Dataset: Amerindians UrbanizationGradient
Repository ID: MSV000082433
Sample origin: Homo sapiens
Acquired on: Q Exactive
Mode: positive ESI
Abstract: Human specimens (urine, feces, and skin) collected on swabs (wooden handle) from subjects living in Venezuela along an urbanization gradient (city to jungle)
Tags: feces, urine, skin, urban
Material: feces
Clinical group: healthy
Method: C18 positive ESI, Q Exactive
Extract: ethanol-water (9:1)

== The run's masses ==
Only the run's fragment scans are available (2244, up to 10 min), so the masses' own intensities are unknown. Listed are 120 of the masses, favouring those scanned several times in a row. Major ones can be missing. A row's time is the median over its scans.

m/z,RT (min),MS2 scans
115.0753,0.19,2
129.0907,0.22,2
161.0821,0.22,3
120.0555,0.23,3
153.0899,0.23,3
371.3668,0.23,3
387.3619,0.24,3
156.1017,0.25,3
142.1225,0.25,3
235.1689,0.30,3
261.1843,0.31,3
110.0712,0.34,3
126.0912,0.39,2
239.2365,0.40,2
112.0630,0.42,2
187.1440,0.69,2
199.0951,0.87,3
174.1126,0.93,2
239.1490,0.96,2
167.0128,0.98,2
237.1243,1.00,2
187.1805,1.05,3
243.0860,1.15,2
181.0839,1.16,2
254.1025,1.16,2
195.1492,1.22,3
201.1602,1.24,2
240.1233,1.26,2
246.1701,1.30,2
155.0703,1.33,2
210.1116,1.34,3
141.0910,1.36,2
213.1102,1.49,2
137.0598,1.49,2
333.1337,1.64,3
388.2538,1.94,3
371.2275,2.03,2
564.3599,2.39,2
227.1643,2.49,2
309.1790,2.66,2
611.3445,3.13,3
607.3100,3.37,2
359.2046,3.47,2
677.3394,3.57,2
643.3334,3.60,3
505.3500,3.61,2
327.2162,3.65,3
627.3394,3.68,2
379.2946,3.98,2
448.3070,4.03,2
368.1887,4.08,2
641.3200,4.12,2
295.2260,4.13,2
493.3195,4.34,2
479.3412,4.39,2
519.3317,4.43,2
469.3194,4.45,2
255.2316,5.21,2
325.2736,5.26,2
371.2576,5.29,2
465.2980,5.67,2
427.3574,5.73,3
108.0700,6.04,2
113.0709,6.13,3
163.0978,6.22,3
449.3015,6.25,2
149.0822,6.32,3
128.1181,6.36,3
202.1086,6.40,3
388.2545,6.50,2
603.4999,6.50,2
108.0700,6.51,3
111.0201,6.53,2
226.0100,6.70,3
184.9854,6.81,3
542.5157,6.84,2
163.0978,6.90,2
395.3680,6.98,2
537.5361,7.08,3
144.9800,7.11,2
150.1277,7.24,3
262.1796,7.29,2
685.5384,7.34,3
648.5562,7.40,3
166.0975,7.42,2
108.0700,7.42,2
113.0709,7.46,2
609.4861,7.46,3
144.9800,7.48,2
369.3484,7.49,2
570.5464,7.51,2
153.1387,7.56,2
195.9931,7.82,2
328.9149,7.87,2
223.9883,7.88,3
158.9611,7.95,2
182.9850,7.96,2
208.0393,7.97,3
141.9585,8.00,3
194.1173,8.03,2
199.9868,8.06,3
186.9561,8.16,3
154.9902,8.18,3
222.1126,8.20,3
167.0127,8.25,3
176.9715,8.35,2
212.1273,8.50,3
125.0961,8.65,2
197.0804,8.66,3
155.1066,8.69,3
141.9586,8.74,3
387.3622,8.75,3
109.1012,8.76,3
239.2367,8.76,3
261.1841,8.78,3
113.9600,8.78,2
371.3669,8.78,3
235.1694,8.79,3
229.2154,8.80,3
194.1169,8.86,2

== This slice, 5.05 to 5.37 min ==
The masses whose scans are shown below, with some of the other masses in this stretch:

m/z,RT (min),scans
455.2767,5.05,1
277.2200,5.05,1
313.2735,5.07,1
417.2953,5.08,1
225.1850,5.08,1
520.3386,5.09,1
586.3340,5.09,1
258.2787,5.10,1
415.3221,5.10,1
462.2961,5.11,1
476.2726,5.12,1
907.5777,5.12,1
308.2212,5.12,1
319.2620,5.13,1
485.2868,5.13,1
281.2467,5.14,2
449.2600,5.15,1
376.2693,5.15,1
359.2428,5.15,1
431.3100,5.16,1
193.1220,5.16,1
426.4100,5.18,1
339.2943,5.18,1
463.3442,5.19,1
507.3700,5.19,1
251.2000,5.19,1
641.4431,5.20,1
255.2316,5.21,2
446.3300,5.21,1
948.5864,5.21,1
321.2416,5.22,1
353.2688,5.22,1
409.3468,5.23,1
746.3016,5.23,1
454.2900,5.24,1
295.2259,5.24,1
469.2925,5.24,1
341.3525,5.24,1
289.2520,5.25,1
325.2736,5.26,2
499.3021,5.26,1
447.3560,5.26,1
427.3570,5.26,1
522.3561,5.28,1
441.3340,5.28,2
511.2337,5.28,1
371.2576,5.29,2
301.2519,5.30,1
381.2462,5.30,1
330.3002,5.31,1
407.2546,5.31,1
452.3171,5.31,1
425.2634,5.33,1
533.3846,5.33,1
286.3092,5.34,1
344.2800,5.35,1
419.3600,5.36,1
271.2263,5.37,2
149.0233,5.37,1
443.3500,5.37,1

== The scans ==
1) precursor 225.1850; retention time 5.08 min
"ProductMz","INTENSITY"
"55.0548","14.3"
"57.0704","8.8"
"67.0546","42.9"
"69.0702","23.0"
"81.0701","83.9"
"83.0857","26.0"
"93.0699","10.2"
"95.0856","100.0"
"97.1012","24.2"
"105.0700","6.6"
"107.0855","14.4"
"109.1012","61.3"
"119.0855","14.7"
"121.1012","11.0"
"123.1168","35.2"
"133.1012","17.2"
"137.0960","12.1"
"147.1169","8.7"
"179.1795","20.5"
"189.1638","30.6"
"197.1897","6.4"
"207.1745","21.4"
Ion formula C14H25O2+; adduct and structure open. Estimated probability 1.00.
Peak assignments: 55.0548: C4H7+; 57.0704: C4H9+; 67.0546: C5H7+; 69.0702: C5H9+; 81.0701: C6H9+; 83.0857: C6H11+; 93.0699: C7H9+; 95.0856: C7H11+; 97.1012: C7H13+; 105.0700: C8H9+; 107.0855: C8H11+; 109.1012: C8H13+; 119.0855: C9H11+; 123.1168: C9H15+; 137.0960: C9H13O+ (C5H12O lost); 147.1169: C11H15+; 179.1795: C13H23+ (CH2O2 lost); 189.1638: C14H21+ (2 H2O lost); 197.1897: C13H25O+ (CO lost); 207.1745: C14H23O+ (H2O lost)

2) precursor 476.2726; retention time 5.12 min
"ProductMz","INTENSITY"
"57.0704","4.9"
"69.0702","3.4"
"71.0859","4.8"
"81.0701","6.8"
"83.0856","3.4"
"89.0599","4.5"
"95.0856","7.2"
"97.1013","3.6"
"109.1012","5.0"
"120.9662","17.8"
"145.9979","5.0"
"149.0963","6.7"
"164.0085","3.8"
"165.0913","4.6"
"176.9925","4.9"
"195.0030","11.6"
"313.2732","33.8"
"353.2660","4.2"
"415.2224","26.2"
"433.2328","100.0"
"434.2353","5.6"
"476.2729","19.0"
[M+Na]+ of LPE 16:0, C21H44NO7P; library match, given at the level the spectrum supports. Branching and the place of the chain on the backbone are not determined.
Peak assignments: 57.0704: C4H9+; 69.0702: C5H9+; 71.0859: C5H11+; 81.0701: C6H9+; 83.0856: C6H11+; 95.0856: C7H11+; 97.1013: C7H13+; 109.1012: C8H13+; 145.9979: C2H6NNaO3P+; 164.0085: C2H8NNaO4P+; 176.9925: C3H7NaO5P+; 195.0030: C3H9NaO6P+; 313.2732: C19H37O3+; 353.2660: C19H38NaO4+; 415.2224: C19H37NaO6P+ (C2H7NO lost); 433.2328: C19H39NaO7P+ (C2H5N lost); 476.2729: precursor

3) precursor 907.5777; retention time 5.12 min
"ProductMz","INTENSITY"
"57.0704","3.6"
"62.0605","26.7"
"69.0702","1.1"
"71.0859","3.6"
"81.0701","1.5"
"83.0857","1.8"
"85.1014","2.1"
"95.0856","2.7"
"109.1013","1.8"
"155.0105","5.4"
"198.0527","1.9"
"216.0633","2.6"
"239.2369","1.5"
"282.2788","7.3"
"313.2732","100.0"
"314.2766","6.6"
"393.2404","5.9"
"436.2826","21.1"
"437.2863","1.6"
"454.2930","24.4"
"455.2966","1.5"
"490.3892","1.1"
Appears at about the same time as scan 2, and together they fit one molecule, C21H44NO7P, as [M+Na]+ there and [2M+H]+ here. So this ion is probably C42H89N2O14P2+.
Peak assignments: 62.0605: C2H8NO+; 155.0105: C3H8O5P+; 282.2788: C18H36NO+; 313.2732: C19H37O3+

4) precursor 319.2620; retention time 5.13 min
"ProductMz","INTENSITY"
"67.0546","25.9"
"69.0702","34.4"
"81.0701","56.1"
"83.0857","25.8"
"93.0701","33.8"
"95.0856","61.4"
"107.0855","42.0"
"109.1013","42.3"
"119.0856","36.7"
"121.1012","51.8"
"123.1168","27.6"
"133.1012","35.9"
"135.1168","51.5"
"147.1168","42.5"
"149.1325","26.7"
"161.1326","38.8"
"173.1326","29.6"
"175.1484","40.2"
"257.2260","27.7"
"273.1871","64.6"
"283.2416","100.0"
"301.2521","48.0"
Ion formula C21H35O2+; adduct and structure open. Estimated probability 1.00.
Peak assignments: 67.0546: C5H7+; 69.0702: C5H9+; 81.0701: C6H9+; 83.0857: C6H11+; 93.0701: C7H9+; 95.0856: C7H11+; 107.0855: C8H11+; 109.1013: C8H13+; 119.0856: C9H11+; 123.1168: C9H15+; 133.1012: C10H13+; 135.1168: C10H15+; 147.1168: C11H15+; 149.1325: C11H17+; 161.1326: C12H17+; 173.1326: C13H17+; 175.1484: C13H19+; 257.2260: C19H29+ (C2H6O2 lost); 283.2416: C21H31+ (2 H2O lost); 301.2521: C21H33O+ (H2O lost)

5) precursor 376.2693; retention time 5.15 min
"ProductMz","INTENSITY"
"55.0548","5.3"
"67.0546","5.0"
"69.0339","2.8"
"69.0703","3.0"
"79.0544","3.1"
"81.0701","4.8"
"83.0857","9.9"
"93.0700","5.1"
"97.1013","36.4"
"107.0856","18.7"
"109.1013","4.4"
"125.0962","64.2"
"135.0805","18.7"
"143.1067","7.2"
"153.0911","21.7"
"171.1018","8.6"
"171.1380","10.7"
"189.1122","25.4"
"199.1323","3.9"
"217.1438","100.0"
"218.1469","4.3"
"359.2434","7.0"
C19H38NO6+; most likely C19H34O6 as [M+NH4]+. No structure assigned. Estimated probability 0.97.
Chance of each structure for C19H34O6 [M+NH4]+: CCOC(=O)CCCCCCCC(=O)OCCCCCCCC(=O)O (in silico) (0.17); CCOC(=O)CCCCCCCOC(=O)CCCCCCCC(=O)O (in silico) (0.03); none of these (0.80)
Peak assignments: 55.0548: C4H7+; 67.0546: C5H7+; 81.0701: C6H9+; 83.0857: C6H11+; 93.0700: C7H9+; 97.1013: C7H13+; 107.0856: C8H11+; 109.1013: C8H13+; 125.0962: C8H13O+; 135.0805: C9H11O+; 143.1067: C8H15O2+; 153.0911: C9H13O2+; 171.1018: C9H15O3+; 171.1380: C10H19O2+; 189.1122: C9H17O4+; 217.1438: C11H21O4+; 359.2434: C19H35O6+ (NH3 lost)

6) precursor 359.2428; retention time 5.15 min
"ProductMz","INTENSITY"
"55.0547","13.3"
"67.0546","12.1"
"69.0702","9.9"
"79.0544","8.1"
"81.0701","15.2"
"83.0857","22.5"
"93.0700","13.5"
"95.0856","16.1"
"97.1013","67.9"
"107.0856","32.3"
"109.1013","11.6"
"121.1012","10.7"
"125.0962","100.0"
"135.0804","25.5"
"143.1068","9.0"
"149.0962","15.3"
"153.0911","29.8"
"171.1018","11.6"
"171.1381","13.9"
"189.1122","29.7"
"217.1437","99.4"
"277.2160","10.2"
Elutes with scan 5, and the two masses fit one molecule, C19H34O6, as [M+NH4]+ there and [M+H]+ here. The ion is then C19H35O6+.
Chance of each structure for C19H34O6 [M+H]+: CCOC(=O)CCCCCCCC(=O)OCCCCCCCC(=O)O (in silico) (0.15); CCOC(=O)CCCCCCCOC(=O)CCCCCCCC(=O)O (in silico) (0.04); none of these (0.81)
Peak assignments: 55.0547: C4H7+; 67.0546: C5H7+; 69.0702: C5H9+; 79.0544: C6H7+; 81.0701: C6H9+; 83.0857: C6H11+; 93.0700: C7H9+; 95.0856: C7H11+; 97.1013: C7H13+; 107.0856: C8H11+; 109.1013: C8H13+; 125.0962: C8H13O+; 135.0804: C9H11O+; 143.1068: C8H15O2+; 149.0962: C10H13O+; 153.0911: C9H13O2+; 171.1018: C9H15O3+; 171.1381: C10H19O2+; 189.1122: C9H17O4+; 217.1437: C11H21O4+; 277.2160: C18H29O2+

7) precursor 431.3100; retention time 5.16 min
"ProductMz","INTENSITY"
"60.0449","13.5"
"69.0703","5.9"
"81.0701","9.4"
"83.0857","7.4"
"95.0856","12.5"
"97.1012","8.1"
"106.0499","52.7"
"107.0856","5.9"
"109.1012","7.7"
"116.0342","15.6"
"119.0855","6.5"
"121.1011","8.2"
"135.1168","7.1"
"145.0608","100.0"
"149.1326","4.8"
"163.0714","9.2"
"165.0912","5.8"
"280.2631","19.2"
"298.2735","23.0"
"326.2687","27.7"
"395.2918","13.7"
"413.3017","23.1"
C22H43N2O6+; most likely C22H42N2O6 as [M+H]+. No structure assigned. Estimated probability 0.97.
Peak assignments: 60.0449: C2H6NO+; 69.0703: C5H9+; 81.0701: C6H9+; 83.0857: C6H11+; 95.0856: C7H11+; 97.1012: C7H13+; 106.0499: C3H8NO3+; 107.0856: C8H11+; 109.1012: C8H13+; 116.0342: C4H6NO3+; 119.0855: C9H11+; 135.1168: C10H15+; 145.0608: C5H9N2O3+; 149.1326: C11H17+; 163.0714: C5H11N2O4+; 165.0912: C10H13O2+; 280.2631: C18H34NO+; 298.2735: C18H36NO2+; 326.2687: C19H36NO3+; 395.2918: C22H39N2O4+ (2 H2O lost); 413.3017: C22H41N2O5+ (H2O lost)

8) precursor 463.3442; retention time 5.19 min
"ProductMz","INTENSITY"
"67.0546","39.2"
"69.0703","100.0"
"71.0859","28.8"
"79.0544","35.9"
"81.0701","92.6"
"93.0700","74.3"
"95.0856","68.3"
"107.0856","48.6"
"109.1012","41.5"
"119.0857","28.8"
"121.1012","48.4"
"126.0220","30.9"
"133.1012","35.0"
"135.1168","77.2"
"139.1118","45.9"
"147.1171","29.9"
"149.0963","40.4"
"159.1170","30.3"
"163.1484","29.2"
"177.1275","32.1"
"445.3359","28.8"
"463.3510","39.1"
Ion formula C28H47O5+; adduct and structure open. Estimated probability 0.95.
Peak assignments: 67.0546: C5H7+; 69.0703: C5H9+; 71.0859: C5H11+; 79.0544: C6H7+; 81.0701: C6H9+; 93.0700: C7H9+; 95.0856: C7H11+; 107.0856: C8H11+; 109.1012: C8H13+; 119.0857: C9H11+; 133.1012: C10H13+; 135.1168: C10H15+; 139.1118: C9H15O+; 147.1171: C11H15+; 149.0963: C10H13O+; 159.1170: C12H15+; 163.1484: C12H19+; 177.1275: C12H17O+

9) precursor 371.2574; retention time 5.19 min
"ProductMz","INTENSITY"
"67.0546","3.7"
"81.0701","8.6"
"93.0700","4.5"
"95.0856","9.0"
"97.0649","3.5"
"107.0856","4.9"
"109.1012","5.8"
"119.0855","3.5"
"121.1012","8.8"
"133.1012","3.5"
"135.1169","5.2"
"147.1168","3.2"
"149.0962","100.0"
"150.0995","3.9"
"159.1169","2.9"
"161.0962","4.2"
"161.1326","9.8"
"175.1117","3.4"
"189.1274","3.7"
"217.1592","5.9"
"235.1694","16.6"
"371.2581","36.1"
[M+H]+ of C24H34O3, probably 3-oxochola-4,6-dien-24-oate, CC(CCC(=O)O)C1CCC2C3C=CC4=CC(=O)CCC4(C)C3CCC12C. Estimated probability 0.86.
Chance of each structure for C24H34O3 [M+H]+: 3-oxochola-4,6-dien-24-oate, CC(CCC(=O)O)C1CCC2C3C=CC4=CC(=O)CCC4(C)C3CCC12C (0.86); none of these (0.14)
Peak assignments: 81.0701: C6H9+; 93.0700: C7H9+; 95.0856: C7H11+; 107.0856: C8H11+; 109.1012: C8H13+; 135.1169: C10H15+; 149.0962: C10H13O+; 161.0962: C11H13O+; 161.1326: C12H17+; 217.1592: C15H21O+; 235.1694: C15H23O2+; 371.2581: precursor

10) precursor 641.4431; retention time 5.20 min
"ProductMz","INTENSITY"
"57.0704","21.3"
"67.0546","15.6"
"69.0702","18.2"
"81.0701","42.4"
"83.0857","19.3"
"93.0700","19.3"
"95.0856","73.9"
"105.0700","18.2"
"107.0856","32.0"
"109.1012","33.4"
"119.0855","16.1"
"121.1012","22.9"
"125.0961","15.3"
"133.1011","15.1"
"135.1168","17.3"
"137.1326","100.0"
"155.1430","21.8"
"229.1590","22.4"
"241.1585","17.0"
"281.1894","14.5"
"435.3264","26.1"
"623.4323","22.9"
Best ion formula, uncertain: C39H61O7+. This ion alone may not settle the call. Estimated probability 0.85.
Peak assignments: 57.0704: C4H9+; 67.0546: C5H7+; 69.0702: C5H9+; 81.0701: C6H9+; 83.0857: C6H11+; 93.0700: C7H9+; 95.0856: C7H11+; 105.0700: C8H9+; 107.0856: C8H11+; 109.1012: C8H13+; 119.0855: C9H11+; 125.0961: C8H13O+; 133.1011: C10H13+; 135.1168: C10H15+; 137.1326: C10H17+; 155.1430: C10H19O+; 229.1590: C16H21O+; 241.1585: C17H21O+; 281.1894: C20H25O+; 435.3264: C30H43O2+; 623.4323: C39H59O6+ (H2O lost)

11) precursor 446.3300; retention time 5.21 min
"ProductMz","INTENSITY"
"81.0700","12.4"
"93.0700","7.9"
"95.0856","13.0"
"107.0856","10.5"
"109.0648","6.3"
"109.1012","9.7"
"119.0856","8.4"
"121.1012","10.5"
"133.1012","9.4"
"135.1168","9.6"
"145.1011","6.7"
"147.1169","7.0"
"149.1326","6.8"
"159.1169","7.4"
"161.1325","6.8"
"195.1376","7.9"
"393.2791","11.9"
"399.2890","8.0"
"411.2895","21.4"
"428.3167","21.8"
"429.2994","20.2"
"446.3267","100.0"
Ion formula C27H44NO4+; adduct and structure open. Estimated probability 1.00.
Peak assignments: 81.0700: C6H9+; 93.0700: C7H9+; 95.0856: C7H11+; 107.0856: C8H11+; 109.0648: C7H9O+; 109.1012: C8H13+; 119.0856: C9H11+; 133.1012: C10H13+; 135.1168: C10H15+; 145.1011: C11H13+; 147.1169: C11H15+; 149.1326: C11H17+; 159.1169: C12H15+; 161.1325: C12H17+; 195.1376: C12H19O2+; 393.2791: C27H37O2+ (2 H2O + NH3 lost); 399.2890: C26H39O3+ (CH5NO lost); 411.2895: C27H39O3+ (H2O + NH3 lost); 428.3167: C27H42NO3+ (H2O lost); 429.2994: C27H41O4+ (NH3 lost); 446.3267: precursor

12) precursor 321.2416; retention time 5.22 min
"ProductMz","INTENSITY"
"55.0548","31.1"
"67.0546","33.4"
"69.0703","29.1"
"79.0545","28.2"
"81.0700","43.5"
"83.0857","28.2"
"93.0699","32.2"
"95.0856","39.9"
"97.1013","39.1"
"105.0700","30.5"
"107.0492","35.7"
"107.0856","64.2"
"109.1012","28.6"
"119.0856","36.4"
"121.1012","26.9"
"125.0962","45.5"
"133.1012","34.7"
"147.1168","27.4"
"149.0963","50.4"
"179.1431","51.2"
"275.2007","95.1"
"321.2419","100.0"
A weak lead: FA 18:4;O ethyl ester, C20H32O3, [M+H]+. Estimated probability 0.67.
Peak assignments: 55.0548: C4H7+; 67.0546: C5H7+; 69.0703: C5H9+; 79.0545: C6H7+; 81.0700: C6H9+; 83.0857: C6H11+; 93.0699: C7H9+; 95.0856: C7H11+; 97.1013: C7H13+; 105.0700: C8H9+; 107.0492: C7H7O+; 107.0856: C8H11+; 109.1012: C8H13+; 119.0856: C9H11+; 125.0962: C8H13O+; 133.1012: C10H13+; 147.1168: C11H15+; 149.0963: C10H13O+; 179.1431: C12H19O+; 275.2007: C18H27O2+ (C2H6O lost); 321.2419: precursor

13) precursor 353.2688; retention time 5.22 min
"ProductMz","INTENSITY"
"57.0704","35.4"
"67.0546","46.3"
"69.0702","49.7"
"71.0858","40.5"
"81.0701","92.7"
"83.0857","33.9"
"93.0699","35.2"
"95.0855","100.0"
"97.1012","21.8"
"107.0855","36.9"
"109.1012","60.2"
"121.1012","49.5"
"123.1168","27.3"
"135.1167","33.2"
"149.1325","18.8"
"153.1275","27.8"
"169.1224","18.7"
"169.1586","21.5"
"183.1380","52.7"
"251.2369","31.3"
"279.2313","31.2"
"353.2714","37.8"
By mass alone: 149.1325 C11H17+, 135.1167 C10H15+, 123.1168 C9H15+, 109.1012 C8H13+, 107.0855 C8H11+, 97.1012 C7H13+, 95.0855 C7H11+, 93.0699 C7H9+, 83.0857 C6H11+, 81.0701 C6H9+, 71.0858 C5H11+, 69.0702 C5H9+, 67.0546 C5H7+, 57.0704 C4H9+.

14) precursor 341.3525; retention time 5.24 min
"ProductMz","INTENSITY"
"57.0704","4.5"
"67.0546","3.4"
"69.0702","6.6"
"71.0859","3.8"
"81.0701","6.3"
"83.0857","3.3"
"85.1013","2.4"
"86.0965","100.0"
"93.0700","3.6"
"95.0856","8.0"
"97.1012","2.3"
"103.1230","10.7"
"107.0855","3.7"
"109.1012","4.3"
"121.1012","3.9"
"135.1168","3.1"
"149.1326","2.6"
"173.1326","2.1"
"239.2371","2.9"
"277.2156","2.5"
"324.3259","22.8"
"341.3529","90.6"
C21H45N2O+; most likely C21H44N2O as [M+H]+. No structure assigned. Estimated probability 0.95.
Chance of each structure for C21H44N2O [M+H]+: N-(5-aminopentyl)hexadecanamide, CCCCCCCCCCCCCCCC(=O)NCCCCCN (in silico) (0.11); none of these (0.89)
Peak assignments: 57.0704: C4H9+; 69.0702: C5H9+; 81.0701: C6H9+; 86.0965: C5H12N+; 95.0856: C7H11+; 103.1230: C5H15N2+; 109.1012: C8H13+; 324.3259: C21H42NO+ (NH3 lost); 341.3529: precursor

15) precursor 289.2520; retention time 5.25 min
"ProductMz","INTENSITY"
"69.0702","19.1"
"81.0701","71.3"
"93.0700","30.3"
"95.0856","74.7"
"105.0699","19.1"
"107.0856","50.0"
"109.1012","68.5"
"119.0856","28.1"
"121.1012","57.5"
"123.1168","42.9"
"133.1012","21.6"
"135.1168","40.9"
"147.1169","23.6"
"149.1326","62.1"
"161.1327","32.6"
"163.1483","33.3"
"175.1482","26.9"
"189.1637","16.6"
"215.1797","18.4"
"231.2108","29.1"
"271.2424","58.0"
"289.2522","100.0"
Ion formula C20H33O+; adduct and structure open. Estimated probability 1.00.
Peak assignments: 69.0702: C5H9+; 81.0701: C6H9+; 93.0700: C7H9+; 95.0856: C7H11+; 105.0699: C8H9+; 107.0856: C8H11+; 109.1012: C8H13+; 119.0856: C9H11+; 123.1168: C9H15+; 133.1012: C10H13+; 135.1168: C10H15+; 147.1169: C11H15+; 149.1326: C11H17+; 161.1327: C12H17+; 163.1483: C12H19+; 175.1482: C13H19+; 189.1637: C14H21+; 215.1797: C16H23+ (C4H10O lost); 231.2108: C17H27+ (C3H6O lost); 271.2424: C20H31+ (H2O lost); 289.2522: precursor

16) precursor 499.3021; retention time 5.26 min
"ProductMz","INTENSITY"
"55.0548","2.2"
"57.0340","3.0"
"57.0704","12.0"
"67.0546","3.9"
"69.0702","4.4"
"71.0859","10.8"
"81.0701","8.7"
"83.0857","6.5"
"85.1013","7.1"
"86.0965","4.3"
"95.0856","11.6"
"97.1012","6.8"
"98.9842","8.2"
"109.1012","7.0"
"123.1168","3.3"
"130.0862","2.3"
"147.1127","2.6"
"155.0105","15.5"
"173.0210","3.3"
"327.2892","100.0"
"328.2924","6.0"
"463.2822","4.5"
A weak lead: LPG 17:0, C23H47O9P, [M+H]+. Estimated probability 0.66.
Peak assignments: 57.0704: C4H9+; 69.0702: C5H9+; 71.0859: C5H11+; 81.0701: C6H9+; 83.0857: C6H11+; 85.1013: C6H13+; 95.0856: C7H11+; 97.1012: C7H13+; 98.9842: H4O4P+; 109.1012: C8H13+; 155.0105: C3H8O5P+; 327.2892: C20H39O3+; 463.2822: C23H44O7P+ (2 H2O lost)

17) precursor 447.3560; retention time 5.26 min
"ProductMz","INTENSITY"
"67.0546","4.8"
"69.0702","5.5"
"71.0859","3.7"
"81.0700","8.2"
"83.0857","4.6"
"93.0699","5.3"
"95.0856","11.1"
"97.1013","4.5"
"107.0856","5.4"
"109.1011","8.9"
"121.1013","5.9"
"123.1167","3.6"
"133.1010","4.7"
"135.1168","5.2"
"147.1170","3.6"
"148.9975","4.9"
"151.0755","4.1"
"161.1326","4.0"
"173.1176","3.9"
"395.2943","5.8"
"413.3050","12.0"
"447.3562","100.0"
By mass alone: 161.1326 C12H17+, 147.1170 C11H15+, 135.1168 C10H15+, 133.1010 C10H13+, 123.1167 C9H15+, 109.1011 C8H13+, 107.0856 C8H11+, 97.1013 C7H13+, 95.0856 C7H11+, 93.0699 C7H9+, 83.0857 C6H11+, 81.0700 C6H9+, 71.0859 C5H11+, 69.0702 C5H9+, 67.0546 C5H7+. Tentative formulas, best first: C27H47N2O3+, score 0.20.

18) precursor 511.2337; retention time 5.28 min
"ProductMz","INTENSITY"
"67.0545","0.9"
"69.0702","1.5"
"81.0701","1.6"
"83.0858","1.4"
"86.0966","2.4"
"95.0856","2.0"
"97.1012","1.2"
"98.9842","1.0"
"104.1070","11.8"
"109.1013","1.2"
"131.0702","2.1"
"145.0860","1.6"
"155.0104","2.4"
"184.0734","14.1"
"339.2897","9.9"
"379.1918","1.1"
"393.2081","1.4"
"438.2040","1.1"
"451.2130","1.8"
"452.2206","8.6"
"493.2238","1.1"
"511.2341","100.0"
Neutral losses: C2H4O2 to 451.2130. By mass alone: 109.1013 C8H13+, 104.1070 C5H14NO+, 97.1012 C7H13+, 95.0856 C7H11+, 86.0966 C5H12N+, 83.0858 C6H11+, 81.0701 C6H9+, 69.0702 C5H9+, 67.0545 C5H7+.

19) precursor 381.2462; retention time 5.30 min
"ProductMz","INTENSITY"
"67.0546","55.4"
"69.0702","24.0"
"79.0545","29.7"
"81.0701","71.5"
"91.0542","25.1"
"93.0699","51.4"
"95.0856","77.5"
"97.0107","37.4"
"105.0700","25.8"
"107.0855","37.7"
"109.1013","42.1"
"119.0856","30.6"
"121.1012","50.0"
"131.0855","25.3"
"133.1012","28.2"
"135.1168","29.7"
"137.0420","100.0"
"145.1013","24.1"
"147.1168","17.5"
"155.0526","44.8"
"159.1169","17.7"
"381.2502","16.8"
Best ion formula, uncertain: C22H37O3S+. Estimated probability 0.70.
Peak assignments: 67.0546: C5H7+; 69.0702: C5H9+; 79.0545: C6H7+; 81.0701: C6H9+; 91.0542: C7H7+; 93.0699: C7H9+; 95.0856: C7H11+; 97.0107: C5H5S+; 105.0700: C8H9+; 107.0855: C8H11+; 109.1013: C8H13+; 119.0856: C9H11+; 131.0855: C10H11+; 133.1012: C10H13+; 135.1168: C10H15+; 137.0420: C8H9S+; 145.1013: C11H13+; 147.1168: C11H15+; 155.0526: C8H11OS+; 159.1169: C12H15+; 381.2502: precursor

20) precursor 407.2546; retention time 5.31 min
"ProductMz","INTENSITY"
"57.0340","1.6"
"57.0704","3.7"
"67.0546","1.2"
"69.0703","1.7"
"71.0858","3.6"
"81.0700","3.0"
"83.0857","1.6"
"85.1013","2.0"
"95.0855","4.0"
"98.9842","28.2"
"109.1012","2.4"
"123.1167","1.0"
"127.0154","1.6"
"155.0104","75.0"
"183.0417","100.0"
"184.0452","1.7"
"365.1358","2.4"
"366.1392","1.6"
Tentative formulas, best first: C20H40O6P+, score 0.52. Top candidate: [M+H]+ of C20H39O6P. If C20H40O6P+: fragments: 183.0417 C5H12O5P+, 155.0104 C3H8O5P+, 98.9842 H4O4P+, 95.0855 C7H11+.

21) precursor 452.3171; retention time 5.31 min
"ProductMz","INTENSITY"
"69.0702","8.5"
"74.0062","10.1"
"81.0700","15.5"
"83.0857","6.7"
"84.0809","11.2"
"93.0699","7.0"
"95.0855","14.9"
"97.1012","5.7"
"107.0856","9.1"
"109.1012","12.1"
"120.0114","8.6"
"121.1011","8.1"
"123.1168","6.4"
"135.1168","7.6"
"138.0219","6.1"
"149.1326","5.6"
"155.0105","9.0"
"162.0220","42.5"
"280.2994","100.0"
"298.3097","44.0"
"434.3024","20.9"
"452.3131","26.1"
A weak lead: LPE O-17:1, C22H46NO6P, [M+H]+. Estimated probability 0.65.
Peak assignments: 69.0702: C5H9+; 81.0700: C6H9+; 83.0857: C6H11+; 84.0809: C5H10N+; 93.0699: C7H9+; 95.0855: C7H11+; 97.1012: C7H13+; 107.0856: C8H11+; 109.1012: C8H13+; 123.1168: C9H15+; 135.1168: C10H15+; 149.1326: C11H17+; 155.0105: C3H8O5P+; 280.2994: C19H38N+; 298.3097: C19H40NO+; 434.3024: C22H45NO5P+ (H2O lost); 452.3131: precursor

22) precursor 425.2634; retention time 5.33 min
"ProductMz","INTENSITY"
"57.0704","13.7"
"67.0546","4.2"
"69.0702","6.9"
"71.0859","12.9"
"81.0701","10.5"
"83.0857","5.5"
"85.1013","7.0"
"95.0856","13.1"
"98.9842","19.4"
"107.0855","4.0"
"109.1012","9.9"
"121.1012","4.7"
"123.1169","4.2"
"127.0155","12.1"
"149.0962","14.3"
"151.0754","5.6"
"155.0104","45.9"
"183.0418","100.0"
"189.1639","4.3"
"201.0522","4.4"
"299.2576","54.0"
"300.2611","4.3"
By mass alone: 109.1012 C8H13+, 95.0856 C7H11+, 85.1013 C6H13+, 83.0857 C6H11+, 81.0701 C6H9+, 71.0859 C5H11+, 69.0702 C5H9+, 57.0704 C4H9+.

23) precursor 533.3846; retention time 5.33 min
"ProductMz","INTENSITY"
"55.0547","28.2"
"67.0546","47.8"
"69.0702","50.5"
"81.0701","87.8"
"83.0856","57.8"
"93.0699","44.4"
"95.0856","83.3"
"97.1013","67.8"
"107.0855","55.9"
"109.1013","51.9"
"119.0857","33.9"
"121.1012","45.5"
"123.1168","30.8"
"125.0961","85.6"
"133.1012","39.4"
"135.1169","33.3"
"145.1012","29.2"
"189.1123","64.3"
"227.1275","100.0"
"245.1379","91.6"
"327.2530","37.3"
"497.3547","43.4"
Tentative formulas, best first: C32H53O6+, score 0.87; C29H57O6S+, score 0.13. Top candidate: [M+H]+ of C32H52O6. If C32H53O6+: peaks explained: 327.2530 C19H35O4+, 245.1379 C12H21O5+, 227.1275 C12H19O4+, 189.1123 C9H17O4+, 145.1012 C11H13+, 135.1169 C10H15+, 133.1012 C10H13+, 125.0961 C8H13O+, 123.1168 C9H15+, 119.0857 C9H11+, 109.1013 C8H13+, 107.0855 C8H11+, 97.1013 C7H13+, 95.0856 C7H11+, 93.0699 C7H9+, 83.0856 C6H11+, 81.0701 C6H9+, 69.0702 C5H9+, 67.0546 C5H7+, 55.0547 C4H7+.

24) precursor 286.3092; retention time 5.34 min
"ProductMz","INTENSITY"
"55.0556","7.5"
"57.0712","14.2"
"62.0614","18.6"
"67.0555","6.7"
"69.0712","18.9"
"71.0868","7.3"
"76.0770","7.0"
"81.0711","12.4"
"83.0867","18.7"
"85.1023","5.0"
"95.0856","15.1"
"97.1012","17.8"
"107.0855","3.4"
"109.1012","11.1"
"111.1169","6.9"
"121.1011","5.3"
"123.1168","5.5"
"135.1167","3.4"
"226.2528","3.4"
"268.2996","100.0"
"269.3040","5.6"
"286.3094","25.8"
C18H40NO+; most likely C18H39NO as [M+H]+. No structure assigned. Estimated probability 0.82.
Chance of each structure for C18H39NO [M+H]+: 1-(pentadecylamino)propan-2-ol, CCCCCCCCCCCCCCCNCC(C)O (0.10); none of these (0.90)
Peak assignments: 85.1023: C6H13+; 95.0856: C7H11+; 97.1012: C7H13+; 109.1012: C8H13+; 111.1169: C8H15+; 123.1168: C9H15+; 268.2996: C18H38N+ (H2O lost); 286.3094: precursor

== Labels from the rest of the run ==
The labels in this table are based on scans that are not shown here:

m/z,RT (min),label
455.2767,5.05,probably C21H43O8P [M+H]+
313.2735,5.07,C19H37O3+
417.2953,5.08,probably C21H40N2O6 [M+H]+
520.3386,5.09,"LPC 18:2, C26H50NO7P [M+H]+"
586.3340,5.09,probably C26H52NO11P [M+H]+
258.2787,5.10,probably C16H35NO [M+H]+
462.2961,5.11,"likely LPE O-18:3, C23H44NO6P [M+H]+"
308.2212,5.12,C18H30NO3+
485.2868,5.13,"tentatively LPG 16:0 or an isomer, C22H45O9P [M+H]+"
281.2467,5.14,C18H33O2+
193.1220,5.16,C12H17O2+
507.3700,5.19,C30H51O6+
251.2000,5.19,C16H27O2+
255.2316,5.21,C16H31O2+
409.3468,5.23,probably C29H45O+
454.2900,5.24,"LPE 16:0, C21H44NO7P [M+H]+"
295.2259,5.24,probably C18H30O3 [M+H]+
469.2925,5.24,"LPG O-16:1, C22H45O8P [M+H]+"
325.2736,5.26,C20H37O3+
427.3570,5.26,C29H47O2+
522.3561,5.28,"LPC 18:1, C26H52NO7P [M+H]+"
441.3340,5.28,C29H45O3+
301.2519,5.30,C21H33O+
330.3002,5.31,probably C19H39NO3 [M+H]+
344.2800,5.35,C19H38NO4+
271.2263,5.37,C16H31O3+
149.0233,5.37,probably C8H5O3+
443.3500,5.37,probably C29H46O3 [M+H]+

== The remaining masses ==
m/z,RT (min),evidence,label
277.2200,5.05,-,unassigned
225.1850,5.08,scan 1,C14H25O2+
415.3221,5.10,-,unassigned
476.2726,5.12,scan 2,"putatively LPE 16:0, C21H44NO7P [M+Na]+"
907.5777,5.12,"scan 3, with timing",probably [2M+H]+ of the molecule that gives 476.2726 (putatively LPE 16:0)
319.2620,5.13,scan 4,C21H35O2+
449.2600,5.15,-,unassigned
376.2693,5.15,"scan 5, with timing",probably [M+NH4]+ of the molecule that gives 359.2428 (C19H34O6)
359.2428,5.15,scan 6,probably C19H34O6 [M+H]+
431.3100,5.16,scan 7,probably C22H42N2O6 [M+H]+
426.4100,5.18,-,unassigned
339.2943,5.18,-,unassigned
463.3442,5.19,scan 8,C28H47O5+
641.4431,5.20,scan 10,tentatively C39H61O7+
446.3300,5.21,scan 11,C27H44NO4+
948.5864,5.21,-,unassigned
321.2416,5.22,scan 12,"tentatively FA 18:4;O ethyl ester, C20H32O3 [M+H]+"
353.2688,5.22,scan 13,unassigned
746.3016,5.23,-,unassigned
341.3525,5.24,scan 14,probably C21H44N2O [M+H]+
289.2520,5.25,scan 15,C20H33O+
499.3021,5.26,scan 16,"tentatively LPG 17:0, C23H47O9P [M+H]+"
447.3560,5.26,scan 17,unassigned
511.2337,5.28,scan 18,unassigned
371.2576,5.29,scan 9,"likely 3-oxochola-4,6-dien-24-oate, C24H34O3 [M+H]+"
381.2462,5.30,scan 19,tentatively C22H37O3S+
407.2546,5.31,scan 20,unassigned
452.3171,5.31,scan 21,"tentatively LPE O-17:1, C22H46NO6P [M+H]+"
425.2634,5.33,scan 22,unassigned
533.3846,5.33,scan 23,unassigned
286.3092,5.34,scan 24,probably C18H39NO [M+H]+
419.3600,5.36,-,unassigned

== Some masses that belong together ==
- At 5.12 min, 2 masses probably come from one molecule, putatively LPE 16:0 (C21H44NO7P): 476.2726 [M+Na]+ and 907.5777 [2M+H]+.
- At 5.15 min, 2 masses probably come from one molecule, C19H34O6: 359.2428 [M+H]+ and 376.2693 [M+NH4]+.